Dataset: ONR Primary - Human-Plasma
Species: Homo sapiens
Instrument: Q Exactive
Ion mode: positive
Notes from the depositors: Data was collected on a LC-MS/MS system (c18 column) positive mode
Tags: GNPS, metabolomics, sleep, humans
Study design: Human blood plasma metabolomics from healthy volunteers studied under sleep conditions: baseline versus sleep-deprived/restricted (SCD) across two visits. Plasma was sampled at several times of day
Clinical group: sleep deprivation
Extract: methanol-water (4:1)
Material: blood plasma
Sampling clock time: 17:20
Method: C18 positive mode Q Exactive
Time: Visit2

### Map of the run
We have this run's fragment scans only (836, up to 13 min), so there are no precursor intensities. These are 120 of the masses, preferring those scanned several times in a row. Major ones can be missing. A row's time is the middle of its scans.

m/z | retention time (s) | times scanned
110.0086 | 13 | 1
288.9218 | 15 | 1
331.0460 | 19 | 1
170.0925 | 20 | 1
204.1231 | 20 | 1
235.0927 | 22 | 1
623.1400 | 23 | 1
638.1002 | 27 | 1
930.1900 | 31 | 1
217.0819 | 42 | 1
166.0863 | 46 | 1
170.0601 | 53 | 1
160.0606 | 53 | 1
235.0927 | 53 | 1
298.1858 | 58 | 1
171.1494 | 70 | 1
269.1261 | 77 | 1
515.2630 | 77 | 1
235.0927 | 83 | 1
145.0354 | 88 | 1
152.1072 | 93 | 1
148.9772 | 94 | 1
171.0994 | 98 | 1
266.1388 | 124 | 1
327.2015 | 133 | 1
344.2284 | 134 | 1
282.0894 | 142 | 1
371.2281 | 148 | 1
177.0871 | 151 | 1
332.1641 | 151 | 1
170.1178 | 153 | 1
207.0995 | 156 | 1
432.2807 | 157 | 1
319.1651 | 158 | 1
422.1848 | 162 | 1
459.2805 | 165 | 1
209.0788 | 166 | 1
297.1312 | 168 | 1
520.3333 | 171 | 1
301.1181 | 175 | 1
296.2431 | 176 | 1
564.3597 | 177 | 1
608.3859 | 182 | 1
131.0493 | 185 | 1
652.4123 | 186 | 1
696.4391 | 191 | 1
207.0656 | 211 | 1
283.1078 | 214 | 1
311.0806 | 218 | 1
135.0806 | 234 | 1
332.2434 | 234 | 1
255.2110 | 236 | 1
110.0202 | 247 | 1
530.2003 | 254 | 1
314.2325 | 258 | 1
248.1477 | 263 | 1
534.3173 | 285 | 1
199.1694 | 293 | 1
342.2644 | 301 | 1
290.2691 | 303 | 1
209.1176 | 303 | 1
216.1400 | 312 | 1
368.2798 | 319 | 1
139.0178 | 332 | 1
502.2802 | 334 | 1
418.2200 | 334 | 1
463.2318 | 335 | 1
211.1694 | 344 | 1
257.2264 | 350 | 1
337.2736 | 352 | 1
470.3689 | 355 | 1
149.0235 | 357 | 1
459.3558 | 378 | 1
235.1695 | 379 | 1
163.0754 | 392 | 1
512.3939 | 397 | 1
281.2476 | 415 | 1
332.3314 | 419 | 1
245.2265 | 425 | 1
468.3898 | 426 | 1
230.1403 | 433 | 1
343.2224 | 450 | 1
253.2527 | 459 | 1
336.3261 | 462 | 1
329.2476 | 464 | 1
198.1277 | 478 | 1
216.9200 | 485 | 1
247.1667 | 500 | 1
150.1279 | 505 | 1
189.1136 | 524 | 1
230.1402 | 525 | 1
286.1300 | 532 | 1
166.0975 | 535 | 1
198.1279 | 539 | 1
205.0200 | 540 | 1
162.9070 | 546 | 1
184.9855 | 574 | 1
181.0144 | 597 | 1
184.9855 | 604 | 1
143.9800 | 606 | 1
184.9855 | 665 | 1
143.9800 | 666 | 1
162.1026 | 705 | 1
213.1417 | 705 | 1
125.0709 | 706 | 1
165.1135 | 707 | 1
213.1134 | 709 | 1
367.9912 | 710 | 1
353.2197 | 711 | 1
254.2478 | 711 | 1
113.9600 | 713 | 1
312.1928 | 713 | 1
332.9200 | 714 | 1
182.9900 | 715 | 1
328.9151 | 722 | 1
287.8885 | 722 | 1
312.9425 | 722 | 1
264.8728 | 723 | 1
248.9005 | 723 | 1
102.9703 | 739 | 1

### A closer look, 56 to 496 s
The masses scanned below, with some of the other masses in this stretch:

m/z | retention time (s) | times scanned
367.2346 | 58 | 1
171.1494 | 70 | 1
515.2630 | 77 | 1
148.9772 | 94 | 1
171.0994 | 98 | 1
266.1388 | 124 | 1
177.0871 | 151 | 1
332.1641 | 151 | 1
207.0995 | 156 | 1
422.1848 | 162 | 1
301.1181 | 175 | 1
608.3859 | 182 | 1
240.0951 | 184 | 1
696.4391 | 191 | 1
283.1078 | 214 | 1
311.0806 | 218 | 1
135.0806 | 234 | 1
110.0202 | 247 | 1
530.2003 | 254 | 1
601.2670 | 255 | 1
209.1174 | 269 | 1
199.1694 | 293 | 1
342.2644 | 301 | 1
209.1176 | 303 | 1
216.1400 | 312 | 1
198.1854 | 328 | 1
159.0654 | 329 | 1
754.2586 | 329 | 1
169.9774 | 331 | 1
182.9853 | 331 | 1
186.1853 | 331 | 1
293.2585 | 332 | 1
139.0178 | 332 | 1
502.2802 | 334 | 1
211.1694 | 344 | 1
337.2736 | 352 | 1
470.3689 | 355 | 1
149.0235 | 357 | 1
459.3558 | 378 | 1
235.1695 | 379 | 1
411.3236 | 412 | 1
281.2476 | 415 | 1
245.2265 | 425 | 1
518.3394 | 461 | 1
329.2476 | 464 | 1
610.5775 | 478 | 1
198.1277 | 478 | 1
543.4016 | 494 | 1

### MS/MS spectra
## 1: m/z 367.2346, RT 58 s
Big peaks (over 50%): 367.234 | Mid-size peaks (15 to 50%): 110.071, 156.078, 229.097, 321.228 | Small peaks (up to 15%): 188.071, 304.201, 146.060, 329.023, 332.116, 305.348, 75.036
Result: Ion formula probably C18H31N4O4+.
Ranked candidates for C18H30N4O4 [M+H]+: 0.08 CCCCCCCCC(=O)NCCC(=O)NC(Cc1cnc[nH]1)C(=O)O; 0.04 CCCCCCC(=O)NC(C(=O)NC(Cc1cnc[nH]1)C(=O)O)C(C)C (in silico); 0.88 none of these
Peak assignments: 367.234 = precursor; 321.228 = C17H29N4O2+; 304.201 = C17H26N3O2+; 188.071 = C11H10NO2+; 146.060 = C9H8NO+; 110.071 = C5H8N3+

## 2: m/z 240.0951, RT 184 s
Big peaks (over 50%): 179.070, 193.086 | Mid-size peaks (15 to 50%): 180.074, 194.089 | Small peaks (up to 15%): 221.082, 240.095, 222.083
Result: Likely formula C12H14O5 ([M+H]+, ion C12H15O5+). What was isolated is the M+1 isotope of that ion.

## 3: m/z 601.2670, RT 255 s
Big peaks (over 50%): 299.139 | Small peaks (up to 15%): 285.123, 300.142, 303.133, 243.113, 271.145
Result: Ion formula C33H37N4O7+; adduct and structure open. Likely class: Tetrapyrroles and derivatives.
Peak assignments: 299.139 = C17H19N2O3+; 285.123 = C16H17N2O3+; 271.145 = C16H19N2O2+; 243.113 = C14H15N2O2+

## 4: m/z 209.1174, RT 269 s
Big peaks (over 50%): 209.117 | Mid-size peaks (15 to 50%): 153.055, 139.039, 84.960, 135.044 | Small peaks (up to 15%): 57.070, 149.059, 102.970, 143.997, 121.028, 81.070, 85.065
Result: Ion formula C12H17O3+; adduct and structure open.
Ranked candidates for C12H16O3 [M+H]+: 0.11 1-(2,4-dihydroxyphenyl)-3-methylpentan-1-one, CCC(C)CC(=O)c1ccc(O)cc1O; 0.03 1-(2,4-dihydroxyphenyl)-3,3-dimethylbutan-1-one, CC(C)(C)CC(=O)c1ccc(O)cc1O; 0.86 none of these
Peak assignments: 209.117 = precursor; 153.055 = C8H9O3+; 149.059 = C9H9O2+; 139.039 = C7H7O3+; 135.044 = C8H7O2+; 121.028 = C7H5O2+; 85.065 = C5H9O+; 81.070 = C6H9+; 57.070 = C4H9+

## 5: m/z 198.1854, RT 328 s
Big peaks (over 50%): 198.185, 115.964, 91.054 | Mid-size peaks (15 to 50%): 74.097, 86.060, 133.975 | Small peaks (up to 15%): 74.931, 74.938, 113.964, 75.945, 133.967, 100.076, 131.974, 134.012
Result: Ion formula probably C12H24NO+.
Peak assignments: 198.185 = precursor; 100.076 = C5H10NO+; 91.054 = C7H7+; 86.060 = C4H8NO+; 74.097 = C4H12N+

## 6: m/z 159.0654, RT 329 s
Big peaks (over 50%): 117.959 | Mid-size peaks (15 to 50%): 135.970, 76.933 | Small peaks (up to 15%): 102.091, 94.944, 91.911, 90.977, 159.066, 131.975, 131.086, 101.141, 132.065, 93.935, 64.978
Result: Reads as inorganic or metal-containing ion. This scan alone may not settle the call.

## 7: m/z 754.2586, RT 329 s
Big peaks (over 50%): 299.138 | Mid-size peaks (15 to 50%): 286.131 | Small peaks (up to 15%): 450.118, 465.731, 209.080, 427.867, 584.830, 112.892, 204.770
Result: Formula candidates: C38H41N3NaO12+, score 0.30. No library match.

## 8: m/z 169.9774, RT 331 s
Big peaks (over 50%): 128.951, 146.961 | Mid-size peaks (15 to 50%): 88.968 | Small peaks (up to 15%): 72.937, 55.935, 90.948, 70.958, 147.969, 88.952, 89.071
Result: Reads as inorganic or metal-containing ion.

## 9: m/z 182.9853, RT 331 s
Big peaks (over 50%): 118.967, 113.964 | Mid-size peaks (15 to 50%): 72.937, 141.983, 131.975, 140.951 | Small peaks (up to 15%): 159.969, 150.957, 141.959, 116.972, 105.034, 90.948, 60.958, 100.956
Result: Reads as inorganic or metal-containing ion.

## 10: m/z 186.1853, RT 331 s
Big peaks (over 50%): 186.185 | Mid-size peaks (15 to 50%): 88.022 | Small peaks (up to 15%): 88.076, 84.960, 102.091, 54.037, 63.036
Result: Likely formula C11H23NO ([M+H]+, ion C11H24NO+).

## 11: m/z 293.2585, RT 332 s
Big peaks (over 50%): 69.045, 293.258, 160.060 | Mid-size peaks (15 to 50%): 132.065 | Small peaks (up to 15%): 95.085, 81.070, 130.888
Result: Likely formula C18H32N2O ([M+H]+, ion C18H33N2O+).
Ranked candidates for C18H32N2O [M+H]+: 0.18 CCCCCCCCCCCCCCC(=O)n1ccnc1 (in silico); 0.82 none of these
Peak assignments: 293.258 = precursor; 95.085 = C7H11+; 81.070 = C6H9+; 69.045 = C3H5N2+

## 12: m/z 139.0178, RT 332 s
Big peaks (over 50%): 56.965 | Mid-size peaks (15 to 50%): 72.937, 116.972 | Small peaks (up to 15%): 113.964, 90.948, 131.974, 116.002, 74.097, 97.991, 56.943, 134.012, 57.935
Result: Reads as inorganic or metal-containing ion.

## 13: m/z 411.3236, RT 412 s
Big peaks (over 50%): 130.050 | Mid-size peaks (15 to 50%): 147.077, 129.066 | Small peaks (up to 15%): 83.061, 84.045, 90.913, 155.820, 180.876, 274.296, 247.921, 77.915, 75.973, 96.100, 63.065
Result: Tentatively the lipid FA 18:1 amide of glutamine (C23H42N2O4, [M+H]+).
Peak assignments: 147.077 = C5H11N2O3+; 130.050 = C5H8NO3+; 129.066 = C5H9N2O2+; 84.045 = C4H6NO+; 83.061 = C4H7N2+

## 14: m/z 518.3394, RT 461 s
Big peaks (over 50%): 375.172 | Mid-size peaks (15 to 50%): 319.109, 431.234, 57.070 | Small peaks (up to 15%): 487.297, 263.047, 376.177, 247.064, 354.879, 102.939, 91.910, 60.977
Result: Neutral losses: CH5N to 487.297. Small ions: 57.070 C4H9+. No confident formula. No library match.

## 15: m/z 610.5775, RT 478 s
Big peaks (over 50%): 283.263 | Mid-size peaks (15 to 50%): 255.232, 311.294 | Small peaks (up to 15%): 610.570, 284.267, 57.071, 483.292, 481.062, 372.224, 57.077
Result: Ion formula C38H76NO4+; adduct and structure open.
Peak assignments: 610.570 = precursor; 311.294 = C20H39O2+; 283.263 = C18H35O2+; 255.232 = C16H31O2+; 57.071 = C4H9+

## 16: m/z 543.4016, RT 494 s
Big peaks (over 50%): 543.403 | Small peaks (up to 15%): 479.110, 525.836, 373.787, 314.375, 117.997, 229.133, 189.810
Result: Ion formula probably C32H56NaO5+. Another ion of the same compound would help confirm this.

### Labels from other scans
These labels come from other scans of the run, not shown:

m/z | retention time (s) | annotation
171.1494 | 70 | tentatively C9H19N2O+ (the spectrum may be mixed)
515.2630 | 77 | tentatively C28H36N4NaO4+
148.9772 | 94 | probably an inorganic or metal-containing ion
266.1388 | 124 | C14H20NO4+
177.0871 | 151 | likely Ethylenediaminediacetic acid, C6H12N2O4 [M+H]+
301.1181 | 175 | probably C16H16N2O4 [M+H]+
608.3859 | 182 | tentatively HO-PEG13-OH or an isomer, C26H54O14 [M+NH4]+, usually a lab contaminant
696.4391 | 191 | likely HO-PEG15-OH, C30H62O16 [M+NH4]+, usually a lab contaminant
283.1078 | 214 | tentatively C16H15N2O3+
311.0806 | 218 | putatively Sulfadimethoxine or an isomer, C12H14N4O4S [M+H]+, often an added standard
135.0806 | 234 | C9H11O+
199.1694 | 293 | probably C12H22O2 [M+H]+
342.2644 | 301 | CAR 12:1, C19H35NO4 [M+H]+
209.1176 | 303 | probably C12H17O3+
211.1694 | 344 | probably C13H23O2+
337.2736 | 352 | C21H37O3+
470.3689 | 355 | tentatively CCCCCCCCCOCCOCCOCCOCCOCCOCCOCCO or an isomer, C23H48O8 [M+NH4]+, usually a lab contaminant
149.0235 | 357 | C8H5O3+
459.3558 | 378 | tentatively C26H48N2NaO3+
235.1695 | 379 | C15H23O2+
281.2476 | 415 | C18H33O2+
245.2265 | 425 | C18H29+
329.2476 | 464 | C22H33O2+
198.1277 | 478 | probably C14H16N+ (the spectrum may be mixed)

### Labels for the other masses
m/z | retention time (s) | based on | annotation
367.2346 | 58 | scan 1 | tentatively C18H31N4O4+
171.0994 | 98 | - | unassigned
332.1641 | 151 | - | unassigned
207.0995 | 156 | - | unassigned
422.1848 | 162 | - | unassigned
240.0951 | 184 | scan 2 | perhaps an isotope peak of C12H15O5+
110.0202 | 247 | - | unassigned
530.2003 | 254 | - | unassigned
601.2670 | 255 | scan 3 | C33H37N4O7+
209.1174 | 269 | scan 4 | C12H17O3+
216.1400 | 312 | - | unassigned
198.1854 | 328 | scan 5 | tentatively C12H24NO+
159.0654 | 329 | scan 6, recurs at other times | probably an inorganic or metal-containing ion (perhaps background, or a peak's tail)
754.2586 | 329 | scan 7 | unassigned
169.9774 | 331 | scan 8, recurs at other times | probably an inorganic or metal-containing ion (perhaps background, or a peak's tail)
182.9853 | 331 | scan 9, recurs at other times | probably an inorganic or metal-containing ion (perhaps background, or a peak's tail)
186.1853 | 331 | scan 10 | probably C11H23NO [M+H]+
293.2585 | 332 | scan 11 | probably C18H32N2O [M+H]+
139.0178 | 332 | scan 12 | probably an inorganic or metal-containing ion
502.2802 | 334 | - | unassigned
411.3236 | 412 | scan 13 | tentatively FA 18:1 amide of glutamine, C23H42N2O4 [M+H]+
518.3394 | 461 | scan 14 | unassigned
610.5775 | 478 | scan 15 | C38H76NO4+
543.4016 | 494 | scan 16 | tentatively C32H56NaO5+